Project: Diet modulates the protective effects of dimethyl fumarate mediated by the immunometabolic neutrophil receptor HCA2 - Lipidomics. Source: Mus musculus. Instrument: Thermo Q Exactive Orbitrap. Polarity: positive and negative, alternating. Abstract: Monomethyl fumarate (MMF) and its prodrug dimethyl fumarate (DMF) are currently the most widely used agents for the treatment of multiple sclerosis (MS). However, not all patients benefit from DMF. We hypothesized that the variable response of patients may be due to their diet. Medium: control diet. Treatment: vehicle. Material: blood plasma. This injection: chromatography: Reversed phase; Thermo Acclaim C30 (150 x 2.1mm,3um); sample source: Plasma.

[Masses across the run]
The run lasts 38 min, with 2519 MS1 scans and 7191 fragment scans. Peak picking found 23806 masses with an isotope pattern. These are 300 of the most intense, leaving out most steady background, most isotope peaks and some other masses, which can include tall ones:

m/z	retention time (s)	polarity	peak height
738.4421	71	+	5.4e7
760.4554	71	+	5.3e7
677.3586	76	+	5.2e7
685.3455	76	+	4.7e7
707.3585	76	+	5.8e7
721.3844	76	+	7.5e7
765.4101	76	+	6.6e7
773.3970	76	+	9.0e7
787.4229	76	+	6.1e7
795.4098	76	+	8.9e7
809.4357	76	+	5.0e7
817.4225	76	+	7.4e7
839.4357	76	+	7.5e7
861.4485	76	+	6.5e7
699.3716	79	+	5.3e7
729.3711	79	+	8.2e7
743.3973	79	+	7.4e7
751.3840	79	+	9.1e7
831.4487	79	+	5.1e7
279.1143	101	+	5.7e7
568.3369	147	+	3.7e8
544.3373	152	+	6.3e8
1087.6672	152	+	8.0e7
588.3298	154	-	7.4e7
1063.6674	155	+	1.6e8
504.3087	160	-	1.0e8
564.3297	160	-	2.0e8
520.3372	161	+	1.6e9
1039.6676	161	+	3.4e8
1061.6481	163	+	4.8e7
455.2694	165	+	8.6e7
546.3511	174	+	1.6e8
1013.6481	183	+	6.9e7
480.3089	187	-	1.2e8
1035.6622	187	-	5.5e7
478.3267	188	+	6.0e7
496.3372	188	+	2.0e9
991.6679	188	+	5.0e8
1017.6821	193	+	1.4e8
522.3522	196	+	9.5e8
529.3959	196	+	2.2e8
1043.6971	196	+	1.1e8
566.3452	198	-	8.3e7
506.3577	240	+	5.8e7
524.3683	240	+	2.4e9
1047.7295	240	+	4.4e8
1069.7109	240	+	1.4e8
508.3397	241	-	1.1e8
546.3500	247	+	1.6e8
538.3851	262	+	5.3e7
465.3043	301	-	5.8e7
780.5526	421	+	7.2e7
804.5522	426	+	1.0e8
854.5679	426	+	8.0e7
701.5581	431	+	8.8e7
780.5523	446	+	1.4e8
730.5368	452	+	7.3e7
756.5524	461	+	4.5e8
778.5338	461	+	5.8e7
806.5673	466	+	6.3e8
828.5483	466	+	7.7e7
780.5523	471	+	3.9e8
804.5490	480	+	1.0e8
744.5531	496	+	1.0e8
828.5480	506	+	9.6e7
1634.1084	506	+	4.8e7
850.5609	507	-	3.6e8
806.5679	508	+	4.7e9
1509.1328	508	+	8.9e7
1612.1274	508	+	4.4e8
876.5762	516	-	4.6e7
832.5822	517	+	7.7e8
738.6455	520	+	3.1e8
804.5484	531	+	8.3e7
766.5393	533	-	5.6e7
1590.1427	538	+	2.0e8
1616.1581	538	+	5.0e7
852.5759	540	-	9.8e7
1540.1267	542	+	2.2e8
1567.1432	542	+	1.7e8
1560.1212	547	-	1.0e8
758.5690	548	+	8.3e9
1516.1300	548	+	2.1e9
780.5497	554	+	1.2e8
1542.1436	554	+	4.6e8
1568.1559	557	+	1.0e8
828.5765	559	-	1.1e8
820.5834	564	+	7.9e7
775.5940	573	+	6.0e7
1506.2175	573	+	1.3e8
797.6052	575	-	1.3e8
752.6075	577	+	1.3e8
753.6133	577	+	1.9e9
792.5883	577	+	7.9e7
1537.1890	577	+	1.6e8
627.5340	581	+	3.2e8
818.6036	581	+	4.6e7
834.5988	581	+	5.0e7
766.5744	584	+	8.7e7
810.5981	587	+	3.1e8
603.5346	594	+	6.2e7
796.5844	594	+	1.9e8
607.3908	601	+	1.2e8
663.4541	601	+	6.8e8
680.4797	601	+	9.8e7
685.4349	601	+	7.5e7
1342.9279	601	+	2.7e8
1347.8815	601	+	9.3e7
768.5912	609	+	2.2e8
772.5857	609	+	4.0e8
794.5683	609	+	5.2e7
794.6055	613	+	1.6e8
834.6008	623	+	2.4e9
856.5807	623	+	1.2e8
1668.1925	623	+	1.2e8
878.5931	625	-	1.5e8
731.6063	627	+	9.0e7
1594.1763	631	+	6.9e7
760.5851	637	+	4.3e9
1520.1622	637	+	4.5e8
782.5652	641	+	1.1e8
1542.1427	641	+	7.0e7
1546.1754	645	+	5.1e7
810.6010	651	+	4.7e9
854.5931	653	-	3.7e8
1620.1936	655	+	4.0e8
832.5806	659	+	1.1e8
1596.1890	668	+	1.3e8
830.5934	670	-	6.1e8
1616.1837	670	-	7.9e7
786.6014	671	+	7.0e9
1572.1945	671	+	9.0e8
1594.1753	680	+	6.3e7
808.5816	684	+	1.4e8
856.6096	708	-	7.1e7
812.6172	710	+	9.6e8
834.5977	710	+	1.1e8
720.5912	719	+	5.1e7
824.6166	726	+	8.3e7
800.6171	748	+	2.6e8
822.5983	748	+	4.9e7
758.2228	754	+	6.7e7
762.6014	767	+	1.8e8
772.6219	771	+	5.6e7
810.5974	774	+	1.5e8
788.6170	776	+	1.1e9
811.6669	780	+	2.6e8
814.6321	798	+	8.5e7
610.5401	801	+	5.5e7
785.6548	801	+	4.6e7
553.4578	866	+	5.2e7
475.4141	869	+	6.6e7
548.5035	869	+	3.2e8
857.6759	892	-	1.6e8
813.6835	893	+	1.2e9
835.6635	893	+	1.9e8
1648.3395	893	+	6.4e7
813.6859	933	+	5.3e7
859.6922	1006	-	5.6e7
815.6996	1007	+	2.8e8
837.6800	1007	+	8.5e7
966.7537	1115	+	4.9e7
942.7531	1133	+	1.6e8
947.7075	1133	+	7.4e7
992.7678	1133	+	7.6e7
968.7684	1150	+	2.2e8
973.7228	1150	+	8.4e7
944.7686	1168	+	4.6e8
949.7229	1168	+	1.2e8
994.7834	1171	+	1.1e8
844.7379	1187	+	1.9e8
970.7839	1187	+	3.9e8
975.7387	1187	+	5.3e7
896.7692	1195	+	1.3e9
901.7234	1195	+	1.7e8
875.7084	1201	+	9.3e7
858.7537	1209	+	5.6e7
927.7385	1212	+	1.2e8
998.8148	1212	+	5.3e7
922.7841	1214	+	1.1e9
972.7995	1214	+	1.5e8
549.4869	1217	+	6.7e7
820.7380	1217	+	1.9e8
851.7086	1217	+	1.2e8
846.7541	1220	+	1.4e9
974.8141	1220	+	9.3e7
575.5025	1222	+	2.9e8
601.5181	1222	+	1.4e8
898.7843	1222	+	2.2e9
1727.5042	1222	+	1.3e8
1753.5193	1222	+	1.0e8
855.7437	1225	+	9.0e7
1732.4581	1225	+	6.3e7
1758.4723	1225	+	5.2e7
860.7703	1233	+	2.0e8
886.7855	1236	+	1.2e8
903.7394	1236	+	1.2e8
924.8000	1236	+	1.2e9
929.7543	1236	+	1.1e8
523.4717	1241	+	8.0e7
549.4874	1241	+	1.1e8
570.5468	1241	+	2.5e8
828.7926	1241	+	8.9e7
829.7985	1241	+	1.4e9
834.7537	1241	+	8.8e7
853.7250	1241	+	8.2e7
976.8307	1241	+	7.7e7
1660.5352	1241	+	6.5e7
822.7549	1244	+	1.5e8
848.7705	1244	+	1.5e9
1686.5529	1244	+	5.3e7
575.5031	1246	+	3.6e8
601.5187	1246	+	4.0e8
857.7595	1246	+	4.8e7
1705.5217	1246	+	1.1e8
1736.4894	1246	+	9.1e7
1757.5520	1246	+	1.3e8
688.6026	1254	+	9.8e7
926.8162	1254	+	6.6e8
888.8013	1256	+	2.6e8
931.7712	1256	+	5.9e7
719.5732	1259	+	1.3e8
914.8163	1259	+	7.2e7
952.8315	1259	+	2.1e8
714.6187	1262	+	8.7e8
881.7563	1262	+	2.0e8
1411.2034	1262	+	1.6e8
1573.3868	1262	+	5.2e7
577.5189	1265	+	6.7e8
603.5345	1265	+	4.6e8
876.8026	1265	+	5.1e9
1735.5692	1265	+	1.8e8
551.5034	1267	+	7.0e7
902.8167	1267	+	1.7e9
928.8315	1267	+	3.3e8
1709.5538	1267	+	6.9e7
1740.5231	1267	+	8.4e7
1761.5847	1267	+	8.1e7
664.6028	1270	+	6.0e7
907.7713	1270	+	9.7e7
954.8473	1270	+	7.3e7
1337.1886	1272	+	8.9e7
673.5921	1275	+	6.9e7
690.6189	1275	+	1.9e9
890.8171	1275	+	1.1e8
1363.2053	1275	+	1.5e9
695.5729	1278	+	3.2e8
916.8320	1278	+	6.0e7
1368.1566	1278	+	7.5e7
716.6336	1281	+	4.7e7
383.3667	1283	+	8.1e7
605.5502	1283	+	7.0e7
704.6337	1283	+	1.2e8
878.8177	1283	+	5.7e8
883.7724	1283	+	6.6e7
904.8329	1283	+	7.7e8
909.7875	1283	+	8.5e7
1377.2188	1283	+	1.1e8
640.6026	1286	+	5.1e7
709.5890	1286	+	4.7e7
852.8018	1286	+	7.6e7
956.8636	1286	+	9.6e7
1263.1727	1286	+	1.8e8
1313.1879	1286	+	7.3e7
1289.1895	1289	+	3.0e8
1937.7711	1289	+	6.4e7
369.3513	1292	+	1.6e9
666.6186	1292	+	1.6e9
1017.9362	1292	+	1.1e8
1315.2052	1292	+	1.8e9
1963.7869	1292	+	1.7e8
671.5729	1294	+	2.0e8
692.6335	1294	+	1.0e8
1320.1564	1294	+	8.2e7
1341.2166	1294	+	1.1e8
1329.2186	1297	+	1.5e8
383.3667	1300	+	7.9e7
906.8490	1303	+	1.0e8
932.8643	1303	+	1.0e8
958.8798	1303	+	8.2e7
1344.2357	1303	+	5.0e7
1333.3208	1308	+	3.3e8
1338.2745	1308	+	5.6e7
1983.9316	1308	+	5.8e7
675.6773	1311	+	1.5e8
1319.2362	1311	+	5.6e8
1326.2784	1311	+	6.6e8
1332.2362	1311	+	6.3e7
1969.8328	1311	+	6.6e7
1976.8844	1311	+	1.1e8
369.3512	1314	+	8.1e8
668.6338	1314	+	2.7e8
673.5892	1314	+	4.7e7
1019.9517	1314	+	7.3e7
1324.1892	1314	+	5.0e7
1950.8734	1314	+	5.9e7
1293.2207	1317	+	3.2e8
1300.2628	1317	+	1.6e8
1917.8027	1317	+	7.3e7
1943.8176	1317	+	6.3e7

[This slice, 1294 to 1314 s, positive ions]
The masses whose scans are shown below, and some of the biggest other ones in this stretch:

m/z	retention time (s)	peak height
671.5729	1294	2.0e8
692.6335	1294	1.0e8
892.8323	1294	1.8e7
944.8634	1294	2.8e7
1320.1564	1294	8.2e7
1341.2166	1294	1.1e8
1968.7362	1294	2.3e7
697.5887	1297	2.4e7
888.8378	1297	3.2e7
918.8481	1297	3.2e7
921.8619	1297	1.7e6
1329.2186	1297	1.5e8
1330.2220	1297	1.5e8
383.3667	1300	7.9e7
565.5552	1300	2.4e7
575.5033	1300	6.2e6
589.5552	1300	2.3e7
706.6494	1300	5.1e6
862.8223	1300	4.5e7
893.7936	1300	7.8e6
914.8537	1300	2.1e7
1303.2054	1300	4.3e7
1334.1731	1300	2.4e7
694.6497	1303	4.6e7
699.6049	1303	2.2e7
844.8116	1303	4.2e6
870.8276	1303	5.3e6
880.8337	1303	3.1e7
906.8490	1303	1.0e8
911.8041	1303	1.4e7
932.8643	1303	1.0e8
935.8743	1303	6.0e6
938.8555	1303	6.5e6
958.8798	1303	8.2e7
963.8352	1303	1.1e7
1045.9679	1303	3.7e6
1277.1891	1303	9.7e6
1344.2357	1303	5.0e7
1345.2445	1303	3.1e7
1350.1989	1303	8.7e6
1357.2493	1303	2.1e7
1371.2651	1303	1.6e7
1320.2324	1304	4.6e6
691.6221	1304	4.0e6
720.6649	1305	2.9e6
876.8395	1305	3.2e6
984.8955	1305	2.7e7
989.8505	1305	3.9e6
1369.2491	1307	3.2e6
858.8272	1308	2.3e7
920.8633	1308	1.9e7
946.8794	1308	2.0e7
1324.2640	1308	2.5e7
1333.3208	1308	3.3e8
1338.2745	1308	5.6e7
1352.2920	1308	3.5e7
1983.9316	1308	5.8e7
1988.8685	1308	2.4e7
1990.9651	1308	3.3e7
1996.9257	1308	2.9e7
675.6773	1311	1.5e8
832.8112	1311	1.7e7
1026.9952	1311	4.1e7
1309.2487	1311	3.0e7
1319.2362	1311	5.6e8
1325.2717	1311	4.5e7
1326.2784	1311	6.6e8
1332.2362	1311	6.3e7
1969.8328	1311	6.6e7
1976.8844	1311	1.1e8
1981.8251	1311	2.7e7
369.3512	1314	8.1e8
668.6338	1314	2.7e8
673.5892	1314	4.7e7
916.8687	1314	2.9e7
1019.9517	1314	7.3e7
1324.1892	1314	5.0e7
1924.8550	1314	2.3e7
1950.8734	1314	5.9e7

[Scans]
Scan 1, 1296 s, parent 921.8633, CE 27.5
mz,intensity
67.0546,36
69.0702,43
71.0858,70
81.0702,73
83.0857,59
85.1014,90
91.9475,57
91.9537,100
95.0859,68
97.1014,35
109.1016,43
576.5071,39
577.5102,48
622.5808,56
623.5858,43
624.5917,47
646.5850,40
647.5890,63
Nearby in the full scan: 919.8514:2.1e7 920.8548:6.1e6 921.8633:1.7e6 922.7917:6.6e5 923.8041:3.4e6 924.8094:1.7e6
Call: The ion is C57H113N2O6+. This ion alone may not settle the call.
Assigned peaks: 67.0546: C5H7+ | 69.0702: C5H9+ | 71.0858: C5H11+ | 81.0702: C6H9+ | 83.0857: C6H11+ | 85.1014: C6H13+ | 95.0859: C7H11+ | 97.1014: C7H13+ | 109.1016: C8H13+ | 577.5102: C36H67NO4+• | 622.5808: C39H76NO4+ | 624.5917: C39H78NO4+ | 647.5890: C41H77NO4+•

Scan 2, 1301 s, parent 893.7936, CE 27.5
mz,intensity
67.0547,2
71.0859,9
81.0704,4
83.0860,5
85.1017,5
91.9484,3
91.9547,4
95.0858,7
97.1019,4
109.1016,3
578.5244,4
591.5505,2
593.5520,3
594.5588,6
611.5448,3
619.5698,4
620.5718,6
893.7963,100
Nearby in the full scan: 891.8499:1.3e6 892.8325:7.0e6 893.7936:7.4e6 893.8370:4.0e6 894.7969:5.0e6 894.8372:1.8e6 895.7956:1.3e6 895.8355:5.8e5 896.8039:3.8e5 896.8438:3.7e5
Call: Ion formula probably C57H106NaO5+.
Assigned peaks: 67.0547: C5H7+ | 71.0859: C5H11+ | 81.0704: C6H9+ | 83.0860: C6H11+ | 85.1017: C6H13+ | 95.0858: C7H11+ | 97.1019: C7H13+ | 109.1016: C8H13+ | 591.5505: C40H72NaO+ | 611.5448: C41H71O3+ | 893.7963: C57H106NaO5+ (precursor)

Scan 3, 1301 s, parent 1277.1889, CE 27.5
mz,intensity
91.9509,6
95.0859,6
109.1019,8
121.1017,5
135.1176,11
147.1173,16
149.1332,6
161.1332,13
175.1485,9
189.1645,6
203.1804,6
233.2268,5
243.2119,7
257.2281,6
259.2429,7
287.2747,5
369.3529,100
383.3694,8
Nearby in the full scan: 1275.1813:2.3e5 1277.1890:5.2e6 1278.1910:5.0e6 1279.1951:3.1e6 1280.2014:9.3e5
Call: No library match. Formula: undetermined. Fragments with one fitting formula: 161.1332 C12H17+, 149.1332 C11H17+, 147.1173 C11H15+, 135.1176 C10H15+, 109.1019 C8H13+, 95.0859 C7H11+.

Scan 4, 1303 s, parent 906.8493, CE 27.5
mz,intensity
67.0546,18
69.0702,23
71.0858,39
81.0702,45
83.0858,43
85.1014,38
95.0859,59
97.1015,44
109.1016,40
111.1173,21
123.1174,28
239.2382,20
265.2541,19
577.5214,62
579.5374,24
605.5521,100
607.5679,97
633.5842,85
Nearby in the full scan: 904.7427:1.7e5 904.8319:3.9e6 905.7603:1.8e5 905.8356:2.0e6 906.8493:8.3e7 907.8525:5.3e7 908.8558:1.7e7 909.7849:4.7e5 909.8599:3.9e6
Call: Lipid: TG 54:1 (C57H108O6, [M+NH4]+).
Assigned peaks: 67.0546: C5H7+ | 69.0702: C5H9+ | 71.0858: C5H11+ | 81.0702: C6H9+ | 83.0858: C6H11+ | 85.1014: C6H13+ | 95.0859: C7H11+ | 97.1015: C7H13+ | 109.1016: C8H13+ | 111.1173: C8H15+ | 123.1174: C9H15+ | 239.2382: C16H31O+ | 265.2541: C18H33O+ | 577.5214: C37H69O4+ | 579.5374: C37H71O4+ | 605.5521: C39H73O4+ | 607.5679: C39H75O4+ | 633.5842: C41H77O4+

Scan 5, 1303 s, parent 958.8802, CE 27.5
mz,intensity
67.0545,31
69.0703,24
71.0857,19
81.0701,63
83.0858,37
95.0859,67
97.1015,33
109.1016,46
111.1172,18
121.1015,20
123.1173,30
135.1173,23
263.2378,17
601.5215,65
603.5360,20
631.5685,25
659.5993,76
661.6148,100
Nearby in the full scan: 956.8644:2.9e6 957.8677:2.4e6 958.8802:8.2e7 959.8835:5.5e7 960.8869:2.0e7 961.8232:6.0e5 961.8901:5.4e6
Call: Level 3: TG 58:3 | C61H112O6 | [M+NH4]+.
Assigned peaks: 67.0545: C5H7+ | 69.0703: C5H9+ | 71.0857: C5H11+ | 81.0701: C6H9+ | 83.0858: C6H11+ | 95.0859: C7H11+ | 97.1015: C7H13+ | 109.1016: C8H13+ | 111.1172: C8H15+ | 121.1015: C9H13+ | 123.1173: C9H15+ | 135.1173: C10H15+ | 263.2378: C18H31O+ | 601.5215: C39H69O4+ | 603.5360: C39H71O4+ | 631.5685: C41H75O4+ | 659.5993: C43H79O4+ | 661.6148: C43H81O4+

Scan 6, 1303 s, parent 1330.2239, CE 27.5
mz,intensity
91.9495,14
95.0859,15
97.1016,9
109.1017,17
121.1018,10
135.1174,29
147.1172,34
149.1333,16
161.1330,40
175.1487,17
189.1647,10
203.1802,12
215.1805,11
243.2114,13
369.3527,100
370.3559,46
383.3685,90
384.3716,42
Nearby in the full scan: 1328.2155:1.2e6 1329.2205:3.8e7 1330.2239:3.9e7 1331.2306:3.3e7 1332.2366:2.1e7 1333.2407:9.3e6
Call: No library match. Formula: undetermined. Fragments with one fitting formula: 161.1330 C12H17+, 149.1333 C11H17+, 147.1172 C11H15+, 135.1174 C10H15+, 121.1018 C9H13+, 109.1017 C8H13+, 97.1016 C7H13+, 95.0859 C7H11+.

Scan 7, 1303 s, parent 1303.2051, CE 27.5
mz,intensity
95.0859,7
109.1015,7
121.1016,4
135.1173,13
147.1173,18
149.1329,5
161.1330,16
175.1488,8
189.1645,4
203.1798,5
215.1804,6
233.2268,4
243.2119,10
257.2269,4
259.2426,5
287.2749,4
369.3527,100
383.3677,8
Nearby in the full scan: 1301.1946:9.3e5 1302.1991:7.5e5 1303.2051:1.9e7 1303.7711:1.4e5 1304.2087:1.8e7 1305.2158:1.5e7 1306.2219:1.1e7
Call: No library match. Formula: undetermined. Fragments with one fitting formula: 161.1330 C12H17+, 149.1329 C11H17+, 147.1173 C11H15+, 135.1173 C10H15+, 109.1015 C8H13+, 95.0859 C7H11+.

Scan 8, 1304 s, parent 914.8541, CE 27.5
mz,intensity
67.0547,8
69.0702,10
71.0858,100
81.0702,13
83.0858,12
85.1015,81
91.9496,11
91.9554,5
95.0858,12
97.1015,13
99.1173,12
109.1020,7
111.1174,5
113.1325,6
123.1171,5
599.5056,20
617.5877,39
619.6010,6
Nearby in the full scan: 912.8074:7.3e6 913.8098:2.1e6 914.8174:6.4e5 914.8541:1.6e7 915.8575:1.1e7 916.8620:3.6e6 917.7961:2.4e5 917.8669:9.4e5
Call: Ion formula probably C59H112NO5+.
Assigned peaks: 67.0547: C5H7+ | 69.0702: C5H9+ | 71.0858: C5H11+ | 81.0702: C6H9+ | 83.0858: C6H11+ | 85.1015: C6H13+ | 95.0858: C7H11+ | 97.1015: C7H13+ | 99.1173: C7H15+ | 109.1020: C8H13+ | 111.1174: C8H15+ | 113.1325: C8H17+ | 123.1171: C9H15+ | 617.5877: C41H77O3+ | 619.6010: C41H79O3+

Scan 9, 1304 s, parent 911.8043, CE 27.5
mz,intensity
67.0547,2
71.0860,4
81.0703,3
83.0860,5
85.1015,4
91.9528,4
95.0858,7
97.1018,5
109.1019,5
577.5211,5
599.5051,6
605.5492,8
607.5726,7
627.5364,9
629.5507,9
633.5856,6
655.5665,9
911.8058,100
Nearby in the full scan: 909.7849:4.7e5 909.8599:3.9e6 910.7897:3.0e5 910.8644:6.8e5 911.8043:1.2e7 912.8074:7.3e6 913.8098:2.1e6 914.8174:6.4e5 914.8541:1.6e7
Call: Elutes with scan 4, and together they fit one molecule, C57H108O6, as [M+NH4]+ there and [M+Na]+ here. That would make the ion C57H108NaO6+.
Assigned peaks: 67.0547: C5H7+ | 71.0860: C5H11+ | 81.0703: C6H9+ | 83.0860: C6H11+ | 85.1015: C6H13+ | 95.0858: C7H11+ | 97.1018: C7H13+ | 109.1019: C8H13+ | 599.5051: C37H68NaO4+ | 607.5726: C39H75O4+ | 627.5364: C39H72NaO4+ | 655.5665: C41H76NaO4+ | 911.8058: C57H108NaO6+ (precursor)

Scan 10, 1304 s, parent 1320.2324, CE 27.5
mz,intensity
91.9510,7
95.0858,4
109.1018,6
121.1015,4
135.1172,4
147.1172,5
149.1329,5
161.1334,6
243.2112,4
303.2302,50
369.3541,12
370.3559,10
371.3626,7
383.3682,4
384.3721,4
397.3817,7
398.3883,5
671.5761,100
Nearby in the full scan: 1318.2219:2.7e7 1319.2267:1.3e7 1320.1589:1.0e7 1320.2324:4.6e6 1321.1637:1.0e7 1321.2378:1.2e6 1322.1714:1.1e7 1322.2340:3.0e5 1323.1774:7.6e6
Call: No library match. Formula: undetermined. Fragments with one fitting formula: 161.1334 C12H17+, 147.1172 C11H15+, 109.1018 C8H13+. The spectrum may be mixed.

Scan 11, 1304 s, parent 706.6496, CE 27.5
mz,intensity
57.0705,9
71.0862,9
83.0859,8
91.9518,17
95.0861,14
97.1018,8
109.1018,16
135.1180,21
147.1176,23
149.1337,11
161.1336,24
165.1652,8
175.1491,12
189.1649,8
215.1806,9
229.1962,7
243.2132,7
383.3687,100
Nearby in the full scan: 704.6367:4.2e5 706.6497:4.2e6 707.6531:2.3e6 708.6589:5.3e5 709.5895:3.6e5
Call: Ion C48H84NO2+, likely [M+NH4]+ of C48H80O2; structure open. Likely class: Steroids and steroid derivatives.
Assigned peaks: 57.0705: C4H9+ | 71.0862: C5H11+ | 83.0859: C6H11+ | 95.0861: C7H11+ | 97.1018: C7H13+ | 109.1018: C8H13+ | 135.1180: C10H15+ | 147.1176: C11H15+ | 149.1337: C11H17+ | 161.1336: C12H17+ | 165.1652: C12H21+ | 175.1491: C13H19+ | 189.1649: C14H21+ | 215.1806: C16H23+ | 229.1962: C17H25+ | 243.2132: C18H27+ | 383.3687: C28H47+

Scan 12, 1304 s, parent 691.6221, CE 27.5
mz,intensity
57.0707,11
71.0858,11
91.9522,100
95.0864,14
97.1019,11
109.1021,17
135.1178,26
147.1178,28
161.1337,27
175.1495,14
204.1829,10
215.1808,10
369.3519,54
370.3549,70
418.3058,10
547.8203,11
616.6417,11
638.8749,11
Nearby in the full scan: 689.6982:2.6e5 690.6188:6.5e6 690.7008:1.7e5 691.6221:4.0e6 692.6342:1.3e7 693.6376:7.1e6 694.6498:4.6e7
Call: The ion is C47H80NO2+. What was isolated is the M+1 isotope of that ion.

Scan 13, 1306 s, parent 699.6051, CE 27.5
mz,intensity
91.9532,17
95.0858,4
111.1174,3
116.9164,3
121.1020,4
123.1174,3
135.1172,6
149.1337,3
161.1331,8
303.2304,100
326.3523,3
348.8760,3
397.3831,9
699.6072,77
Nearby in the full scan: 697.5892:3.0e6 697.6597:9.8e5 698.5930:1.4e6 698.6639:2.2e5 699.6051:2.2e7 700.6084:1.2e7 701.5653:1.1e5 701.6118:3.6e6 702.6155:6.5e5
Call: Likely SE 29:1/18:2, CCCCCC=CCC=CCCCCCCCC(=O)OC1CCC2(C)C(=CCC3C2CCC2(C)C(C(C)CCC(CC)C(C)C)CCC32)C1 or a close isomer (C47H80O2, [M+Na]+). Likely class: Steroids and steroid derivatives.
Assigned peaks: 121.1020: C9H13+ | 135.1172: C10H15+ | 161.1331: C12H17+ | 303.2304: C18H32NaO2+ | 699.6072: C47H80NaO2+ (precursor)

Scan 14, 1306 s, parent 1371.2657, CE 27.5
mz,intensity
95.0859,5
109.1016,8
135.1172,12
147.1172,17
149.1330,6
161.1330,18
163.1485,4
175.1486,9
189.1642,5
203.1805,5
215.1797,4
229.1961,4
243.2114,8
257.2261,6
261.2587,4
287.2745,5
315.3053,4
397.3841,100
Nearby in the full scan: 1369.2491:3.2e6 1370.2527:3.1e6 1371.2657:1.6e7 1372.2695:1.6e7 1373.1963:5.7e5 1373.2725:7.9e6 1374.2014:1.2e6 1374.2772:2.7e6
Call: Likely SE 29:1/18:2, CCCCCC=CCC=CCCCCCCCC(=O)OC1CCC2(C)C(=CCC3C2CCC2(C)C(C(C)CCC(CC)C(C)C)CCC32)C1 or a close isomer (C47H80O2, [2M+NH4]+). Likely class: Steroids and steroid derivatives. This ion alone may not settle the call.
Assigned peaks: 95.0859: C7H11+ | 109.1016: C8H13+ | 135.1172: C10H15+ | 147.1172: C11H15+ | 149.1330: C11H17+ | 161.1330: C12H17+ | 175.1486: C13H19+ | 189.1642: C14H21+ | 203.1805: C15H23+ | 215.1797: C16H23+ | 243.2114: C18H27+ | 257.2261: C19H29+ | 287.2745: C21H35+ | 397.3841: C29H49+

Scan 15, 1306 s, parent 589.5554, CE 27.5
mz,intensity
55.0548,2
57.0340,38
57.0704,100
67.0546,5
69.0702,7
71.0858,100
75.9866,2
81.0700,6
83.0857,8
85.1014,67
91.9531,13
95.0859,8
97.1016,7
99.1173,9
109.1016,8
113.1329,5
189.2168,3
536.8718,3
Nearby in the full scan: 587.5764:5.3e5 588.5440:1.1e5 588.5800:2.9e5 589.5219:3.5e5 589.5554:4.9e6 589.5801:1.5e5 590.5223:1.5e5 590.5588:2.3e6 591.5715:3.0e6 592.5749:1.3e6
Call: The ion is C39H73O3+.
Assigned peaks: 57.0340: C3H5O+ | 57.0704: C4H9+ | 67.0546: C5H7+ | 69.0702: C5H9+ | 71.0858: C5H11+ | 81.0700: C6H9+ | 83.0857: C6H11+ | 85.1014: C6H13+ | 95.0859: C7H11+ | 97.1016: C7H13+ | 99.1173: C7H15+ | 109.1016: C8H13+ | 113.1329: C8H17+

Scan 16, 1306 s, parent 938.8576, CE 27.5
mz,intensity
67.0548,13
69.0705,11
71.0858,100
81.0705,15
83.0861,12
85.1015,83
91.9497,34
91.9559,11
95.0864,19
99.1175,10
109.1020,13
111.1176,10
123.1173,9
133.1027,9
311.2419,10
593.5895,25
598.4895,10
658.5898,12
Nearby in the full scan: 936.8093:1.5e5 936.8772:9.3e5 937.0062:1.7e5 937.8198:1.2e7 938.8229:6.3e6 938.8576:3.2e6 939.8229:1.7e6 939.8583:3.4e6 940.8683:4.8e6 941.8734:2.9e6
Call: Ion formula probably C61H112NO5+. This ion alone may not settle the call. The spectrum may be mixed.
Assigned peaks: 67.0548: C5H7+ | 69.0705: C5H9+ | 71.0858: C5H11+ | 81.0705: C6H9+ | 83.0861: C6H11+ | 85.1015: C6H13+ | 95.0864: C7H11+ | 99.1175: C7H15+ | 109.1020: C8H13+ | 111.1176: C8H15+ | 123.1173: C9H15+ | 133.1027: C10H13+ | 593.5895: C39H77O3+ | 598.4895: C38H64NO4+ | 658.5898: C43H78O4+•

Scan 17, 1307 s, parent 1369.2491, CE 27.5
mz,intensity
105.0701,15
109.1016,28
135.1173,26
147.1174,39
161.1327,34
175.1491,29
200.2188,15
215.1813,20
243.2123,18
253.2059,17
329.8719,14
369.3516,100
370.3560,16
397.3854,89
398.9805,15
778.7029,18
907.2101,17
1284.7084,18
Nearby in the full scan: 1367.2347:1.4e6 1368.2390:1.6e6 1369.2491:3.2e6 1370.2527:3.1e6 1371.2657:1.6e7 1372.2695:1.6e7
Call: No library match. Formula: undetermined. Fragments with one fitting formula: 161.1327 C12H17+, 147.1174 C11H15+, 135.1173 C10H15+, 109.1016 C8H13+, 105.0701 C8H9+.

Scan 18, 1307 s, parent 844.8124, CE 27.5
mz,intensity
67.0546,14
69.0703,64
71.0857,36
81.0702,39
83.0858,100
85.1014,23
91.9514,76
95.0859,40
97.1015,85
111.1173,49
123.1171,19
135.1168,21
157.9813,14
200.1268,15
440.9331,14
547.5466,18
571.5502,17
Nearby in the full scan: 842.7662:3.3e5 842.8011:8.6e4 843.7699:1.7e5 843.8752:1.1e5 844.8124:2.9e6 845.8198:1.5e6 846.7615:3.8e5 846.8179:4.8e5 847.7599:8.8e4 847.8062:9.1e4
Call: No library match. Formula: undetermined. Fragments with one fitting formula: 135.1168 C10H15+, 123.1171 C9H15+, 111.1173 C8H15+, 97.1015 C7H13+, 95.0859 C7H11+, 85.1014 C6H13+, 83.0858 C6H11+, 81.0702 C6H9+, 71.0857 C5H11+, 69.0703 C5H9+, 67.0546 C5H7+.

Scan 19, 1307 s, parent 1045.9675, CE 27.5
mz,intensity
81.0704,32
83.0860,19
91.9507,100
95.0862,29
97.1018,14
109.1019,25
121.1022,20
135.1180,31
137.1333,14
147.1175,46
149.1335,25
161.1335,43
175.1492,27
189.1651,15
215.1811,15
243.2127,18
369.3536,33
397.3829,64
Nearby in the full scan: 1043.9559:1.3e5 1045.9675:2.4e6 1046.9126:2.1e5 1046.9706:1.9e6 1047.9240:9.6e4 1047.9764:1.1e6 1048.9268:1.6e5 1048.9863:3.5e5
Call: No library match. Formula: undetermined. Fragments with one fitting formula: 161.1335 C12H17+, 149.1335 C11H17+, 147.1175 C11H15+, 137.1333 C10H17+, 135.1180 C10H15+, 121.1022 C9H13+, 109.1019 C8H13+, 97.1018 C7H13+, 95.0862 C7H11+, 83.0860 C6H11+, 81.0704 C6H9+.

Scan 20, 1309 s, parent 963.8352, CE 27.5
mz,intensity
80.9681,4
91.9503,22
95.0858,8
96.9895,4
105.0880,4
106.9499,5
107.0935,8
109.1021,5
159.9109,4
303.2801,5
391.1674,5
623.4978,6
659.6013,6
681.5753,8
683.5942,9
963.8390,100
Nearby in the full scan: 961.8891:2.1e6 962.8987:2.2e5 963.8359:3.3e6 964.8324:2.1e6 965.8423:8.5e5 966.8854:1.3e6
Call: Appears at about the same time as scan 5, and the two masses fit one molecule, C61H112O6, as [M+NH4]+ there and [M+Na]+ here. That would make the ion C61H112NaO6+.

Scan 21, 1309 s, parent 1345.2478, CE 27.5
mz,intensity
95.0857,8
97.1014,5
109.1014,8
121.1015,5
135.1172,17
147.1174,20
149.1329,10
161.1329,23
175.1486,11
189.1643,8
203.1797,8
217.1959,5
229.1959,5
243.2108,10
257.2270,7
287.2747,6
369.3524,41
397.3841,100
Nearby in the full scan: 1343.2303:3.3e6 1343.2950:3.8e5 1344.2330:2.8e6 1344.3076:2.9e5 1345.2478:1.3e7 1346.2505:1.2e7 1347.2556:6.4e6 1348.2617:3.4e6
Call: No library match. Formula: undetermined. Fragments with one fitting formula: 161.1329 C12H17+, 149.1329 C11H17+, 147.1174 C11H15+, 135.1172 C10H15+, 109.1014 C8H13+, 97.1014 C7H13+, 95.0857 C7H11+.

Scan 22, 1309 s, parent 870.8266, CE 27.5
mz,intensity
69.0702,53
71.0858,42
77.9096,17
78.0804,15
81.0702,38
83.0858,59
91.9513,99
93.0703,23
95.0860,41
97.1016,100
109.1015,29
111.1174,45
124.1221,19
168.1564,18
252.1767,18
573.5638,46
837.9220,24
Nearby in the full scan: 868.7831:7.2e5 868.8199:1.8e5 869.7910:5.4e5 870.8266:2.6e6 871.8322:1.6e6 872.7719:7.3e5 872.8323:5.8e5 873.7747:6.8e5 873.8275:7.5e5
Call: Ion formula probably C57H108NO4+. This ion alone may not settle the call.
Assigned peaks: 69.0702: C5H9+ | 71.0858: C5H11+ | 81.0702: C6H9+ | 83.0858: C6H11+ | 93.0703: C7H9+ | 95.0860: C7H11+ | 97.1016: C7H13+ | 109.1015: C8H13+ | 111.1174: C8H15+ | 252.1767: C18H22N+ | 573.5638: C39H73O2+

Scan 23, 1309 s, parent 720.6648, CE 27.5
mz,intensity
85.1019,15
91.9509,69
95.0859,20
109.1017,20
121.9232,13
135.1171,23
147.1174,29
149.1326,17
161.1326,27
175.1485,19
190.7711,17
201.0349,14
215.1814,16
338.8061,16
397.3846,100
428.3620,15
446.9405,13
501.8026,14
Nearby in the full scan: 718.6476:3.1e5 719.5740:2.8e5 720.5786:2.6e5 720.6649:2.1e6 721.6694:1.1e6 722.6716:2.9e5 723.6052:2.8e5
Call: Ion C49H86NO2+, likely [M+NH4]+ of C49H82O2; structure open. Likely class: Steroids and steroid derivatives.
Possible structures for C49H82O2 [M+NH4]+ (probability): CCC=CCC=CCC=CCCCCCCCCCC(=O)OC1CCC2(C)C(=CCC3C2CCC2(C)C(C(C)CCC(CC)C(C)C)CCC32)C1: 0.29 | CCCCCC=CCC=CCC=CCCCCCCC(=O)OC1CCC2(C)C(=CCC3C2CCC2(C)C(C(C)CCC(CC)C(C)C)CCC32)C1: 0.22 | CCCCCC=CCC=CCCCCCCCCCC(=O)OC1CCC2(C)C(=CCC3C2CCC2(C)C(C(C)C=CC(CC)C(C)C)CCC32)C1: 0.04 | none of these: 0.45
Assigned peaks: 85.1019: C6H13+ | 95.0859: C7H11+ | 109.1017: C8H13+ | 135.1171: C10H15+ | 147.1174: C11H15+ | 149.1326: C11H17+ | 161.1326: C12H17+ | 175.1485: C13H19+ | 215.1814: C16H23+ | 397.3846: C29H49+

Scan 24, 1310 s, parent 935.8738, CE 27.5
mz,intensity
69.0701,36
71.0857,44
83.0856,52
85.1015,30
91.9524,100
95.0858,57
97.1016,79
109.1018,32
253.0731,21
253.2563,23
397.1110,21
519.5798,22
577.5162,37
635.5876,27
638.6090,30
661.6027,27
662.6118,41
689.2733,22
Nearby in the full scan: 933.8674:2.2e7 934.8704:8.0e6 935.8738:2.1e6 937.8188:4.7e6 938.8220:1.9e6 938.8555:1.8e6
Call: The ion is C58H115N2O6+. This ion alone may not settle the call.
Assigned peaks: 69.0701: C5H9+ | 71.0857: C5H11+ | 83.0856: C6H11+ | 85.1015: C6H13+ | 95.0858: C7H11+ | 97.1016: C7H13+ | 109.1018: C8H13+ | 577.5162: C32H69N2O6+ | 638.6090: C40H80NO4+ | 661.6027: C42H79NO4+• | 662.6118: C42H80NO4+

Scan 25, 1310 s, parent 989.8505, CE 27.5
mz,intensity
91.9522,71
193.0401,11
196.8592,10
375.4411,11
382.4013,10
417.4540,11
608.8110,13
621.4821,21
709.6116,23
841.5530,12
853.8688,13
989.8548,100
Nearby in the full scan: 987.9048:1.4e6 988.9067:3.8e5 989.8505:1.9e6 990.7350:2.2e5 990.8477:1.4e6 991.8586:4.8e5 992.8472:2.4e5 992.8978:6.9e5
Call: The ion is C63H114NaO6+. This scan alone may not settle the call.

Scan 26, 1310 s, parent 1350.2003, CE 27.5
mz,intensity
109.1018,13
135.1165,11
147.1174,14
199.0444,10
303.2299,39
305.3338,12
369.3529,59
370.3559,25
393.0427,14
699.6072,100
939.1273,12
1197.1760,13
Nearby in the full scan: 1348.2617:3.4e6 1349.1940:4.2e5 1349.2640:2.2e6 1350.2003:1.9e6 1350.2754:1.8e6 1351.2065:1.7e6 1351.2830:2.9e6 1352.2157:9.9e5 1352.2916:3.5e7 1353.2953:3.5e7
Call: Ion formula probably C94H157O4+. This ion alone may not settle the call.

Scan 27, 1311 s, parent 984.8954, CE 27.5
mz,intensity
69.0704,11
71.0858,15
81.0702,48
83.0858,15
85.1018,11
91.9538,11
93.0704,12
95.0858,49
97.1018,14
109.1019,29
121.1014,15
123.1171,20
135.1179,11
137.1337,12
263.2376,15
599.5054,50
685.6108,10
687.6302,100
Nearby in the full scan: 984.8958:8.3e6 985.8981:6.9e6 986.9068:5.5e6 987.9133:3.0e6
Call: Level 3: TG 60:4 | C63H114O6 | [M+NH4]+. Only the total of carbons and double bonds is known.
Assigned peaks: 69.0704: C5H9+ | 71.0858: C5H11+ | 81.0702: C6H9+ | 83.0858: C6H11+ | 85.1018: C6H13+ | 93.0704: C7H9+ | 95.0858: C7H11+ | 97.1018: C7H13+ | 109.1019: C8H13+ | 121.1014: C9H13+ | 123.1171: C9H15+ | 135.1179: C10H15+ | 137.1337: C10H17+ | 263.2376: C18H31O+ | 599.5054: C39H67O4+ | 685.6108: C45H81O4+ | 687.6302: C45H83O4+

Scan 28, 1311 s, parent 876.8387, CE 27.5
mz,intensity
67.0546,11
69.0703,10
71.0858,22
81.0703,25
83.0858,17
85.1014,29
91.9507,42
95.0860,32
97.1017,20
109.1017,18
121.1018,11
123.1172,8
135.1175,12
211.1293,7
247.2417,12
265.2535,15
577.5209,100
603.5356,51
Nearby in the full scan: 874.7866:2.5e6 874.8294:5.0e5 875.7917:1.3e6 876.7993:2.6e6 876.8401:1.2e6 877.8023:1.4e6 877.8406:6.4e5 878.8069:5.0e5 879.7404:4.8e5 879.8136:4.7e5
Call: Ion C56H110NO5+, likely [M+NH4]+ of C56H106O5; structure open. The spectrum may be mixed.
Assigned peaks: 67.0546: C5H7+ | 69.0703: C5H9+ | 71.0858: C5H11+ | 81.0703: C6H9+ | 83.0858: C6H11+ | 85.1014: C6H13+ | 95.0860: C7H11+ | 97.1017: C7H13+ | 109.1017: C8H13+ | 121.1018: C9H13+ | 123.1172: C9H15+ | 135.1175: C10H15+ | 247.2417: C18H31+ | 265.2535: C18H33O+ | 577.5209: C37H69O4+

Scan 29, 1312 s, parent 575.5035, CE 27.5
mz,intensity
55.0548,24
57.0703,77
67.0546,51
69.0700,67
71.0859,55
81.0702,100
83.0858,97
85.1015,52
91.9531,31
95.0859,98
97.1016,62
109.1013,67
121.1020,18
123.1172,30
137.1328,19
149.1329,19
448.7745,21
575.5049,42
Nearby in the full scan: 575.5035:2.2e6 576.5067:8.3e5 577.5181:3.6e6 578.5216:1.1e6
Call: Ion C37H67O4+, likely [M+H-H2O]+ of C37H68O5; structure open. Likely class: Glycerolipids.
Assigned peaks: 55.0548: C4H7+ | 57.0703: C4H9+ | 67.0546: C5H7+ | 69.0700: C5H9+ | 71.0859: C5H11+ | 81.0702: C6H9+ | 83.0858: C6H11+ | 85.1015: C6H13+ | 95.0859: C7H11+ | 97.1016: C7H13+ | 109.1013: C8H13+ | 121.1020: C9H13+ | 123.1172: C9H15+ | 137.1328: C10H17+ | 149.1329: C11H17+ | 575.5049: C37H67O4+ (precursor)

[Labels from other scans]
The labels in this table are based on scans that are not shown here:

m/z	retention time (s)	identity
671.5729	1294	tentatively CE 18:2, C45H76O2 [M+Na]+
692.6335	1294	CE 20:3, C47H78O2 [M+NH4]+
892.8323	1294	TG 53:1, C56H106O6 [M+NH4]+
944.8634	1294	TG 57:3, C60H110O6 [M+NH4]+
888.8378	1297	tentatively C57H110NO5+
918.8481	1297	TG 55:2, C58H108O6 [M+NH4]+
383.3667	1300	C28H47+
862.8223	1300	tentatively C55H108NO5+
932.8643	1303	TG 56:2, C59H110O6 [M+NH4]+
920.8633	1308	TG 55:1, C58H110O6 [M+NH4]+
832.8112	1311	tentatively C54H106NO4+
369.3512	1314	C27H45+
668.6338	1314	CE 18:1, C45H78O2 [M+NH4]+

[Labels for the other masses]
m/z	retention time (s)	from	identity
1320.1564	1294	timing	probably [2M+Na]+ of the molecule that gives 671.5729 (tentatively CE 18:2)
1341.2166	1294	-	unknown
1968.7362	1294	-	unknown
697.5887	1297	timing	probably [M+Na]+ of the molecule that gives 692.6335 (CE 20:3)
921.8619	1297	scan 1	probably C57H113N2O6+
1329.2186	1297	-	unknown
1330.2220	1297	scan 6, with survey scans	probably an isotope peak of 1329.2186
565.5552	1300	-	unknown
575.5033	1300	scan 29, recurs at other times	probably C37H68O5 [M+H-H2O]+ (perhaps background, or a peak's tail)
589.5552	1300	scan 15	C39H73O3+
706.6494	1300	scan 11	probably C48H80O2 [M+NH4]+
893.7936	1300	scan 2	tentatively C57H106NaO5+
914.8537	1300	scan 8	tentatively C59H112NO5+
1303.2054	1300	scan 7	unknown
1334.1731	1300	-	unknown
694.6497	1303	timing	probably [M+NH4]+ of the molecule that gives 699.6049 (likely SE 29:1/18:2 or an isomer)
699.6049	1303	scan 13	likely SE 29:1/18:2 or an isomer, C47H80O2 [M+Na]+
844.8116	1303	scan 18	unknown
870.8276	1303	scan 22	tentatively C57H108NO4+
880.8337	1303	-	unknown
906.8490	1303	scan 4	TG 54:1, C57H108O6 [M+NH4]+
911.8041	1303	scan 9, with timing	probably [M+Na]+ of the molecule that gives 906.8490 (TG 54:1)
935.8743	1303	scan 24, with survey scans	probably an isotope peak of 932.8643, and not the ion that its scan alone suggests
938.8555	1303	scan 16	tentatively C61H112NO5+ (the spectrum may be mixed)
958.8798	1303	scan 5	TG 58:3, C61H112O6 [M+NH4]+
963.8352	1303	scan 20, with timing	probably [M+Na]+ of the molecule that gives 958.8798 (TG 58:3)
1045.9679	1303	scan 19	unknown
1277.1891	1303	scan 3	unknown
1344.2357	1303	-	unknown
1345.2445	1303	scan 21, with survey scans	probably an isotope peak of 1344.2357
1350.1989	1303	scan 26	tentatively C94H157O4+
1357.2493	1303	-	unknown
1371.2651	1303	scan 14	likely SE 29:1/18:2 or an isomer, C47H80O2 [2M+NH4]+
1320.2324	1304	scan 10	unknown
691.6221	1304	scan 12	perhaps an isotope peak of C47H80NO2+
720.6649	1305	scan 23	probably C49H82O2 [M+NH4]+
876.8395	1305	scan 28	probably C56H106O5 [M+NH4]+ (the spectrum may be mixed)
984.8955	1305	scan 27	TG 60:4, C63H114O6 [M+NH4]+
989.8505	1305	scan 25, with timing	probably [M+Na]+ of the molecule that gives 984.8955 (TG 60:4)
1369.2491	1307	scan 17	unknown
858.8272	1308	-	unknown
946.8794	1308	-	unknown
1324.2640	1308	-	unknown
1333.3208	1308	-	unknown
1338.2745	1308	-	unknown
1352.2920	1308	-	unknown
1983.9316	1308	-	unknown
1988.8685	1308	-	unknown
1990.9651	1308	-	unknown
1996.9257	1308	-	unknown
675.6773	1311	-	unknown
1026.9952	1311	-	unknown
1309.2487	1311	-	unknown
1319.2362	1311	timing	probably [2M+NH4]+ of the molecule that gives 668.6338 (CE 18:1)
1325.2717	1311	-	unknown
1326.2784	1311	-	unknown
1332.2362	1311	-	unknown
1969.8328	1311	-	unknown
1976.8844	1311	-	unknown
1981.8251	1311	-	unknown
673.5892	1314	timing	probably [M+Na]+ of the molecule that gives 668.6338 (CE 18:1)
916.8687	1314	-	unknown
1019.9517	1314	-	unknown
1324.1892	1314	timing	probably [2M+Na]+ of the molecule that gives 668.6338 (CE 18:1)
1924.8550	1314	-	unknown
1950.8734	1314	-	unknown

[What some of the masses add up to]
- At 1294 s, 2 masses probably come from one molecule, CE 20:3 (C47H78O2): 692.6335 [M+NH4]+ and 697.5887 [M+Na]+.
- At 1294 s, 2 masses probably come from one molecule, tentatively CE 18:2 (C45H76O2): 671.5729 [M+Na]+ and 1320.1564 [2M+Na]+.
- At 1303 s, 2 masses probably come from one molecule, TG 54:1 (C57H108O6): 906.8490 [M+NH4]+ and 911.8041 [M+Na]+.
- At 1303 s, 2 masses probably come from one molecule, TG 58:3 (C61H112O6): 958.8798 [M+NH4]+ and 963.8352 [M+Na]+.
- At 1303 s, 2 masses probably come from one molecule, likely SE 29:1/18:2 or an isomer (C47H80O2): 699.6049 [M+Na]+ and 694.6497 [M+NH4]+.
- At 1305 s, 2 masses probably come from one molecule, TG 60:4 (C63H114O6): 984.8955 [M+NH4]+ and 989.8505 [M+Na]+.
- At 1314 s, 4 masses probably come from one molecule, CE 18:1 (C45H78O2): 668.6338 [M+NH4]+, 673.5892 [M+Na]+, 1324.1892 [2M+Na]+ and 1319.2362 [2M+NH4]+.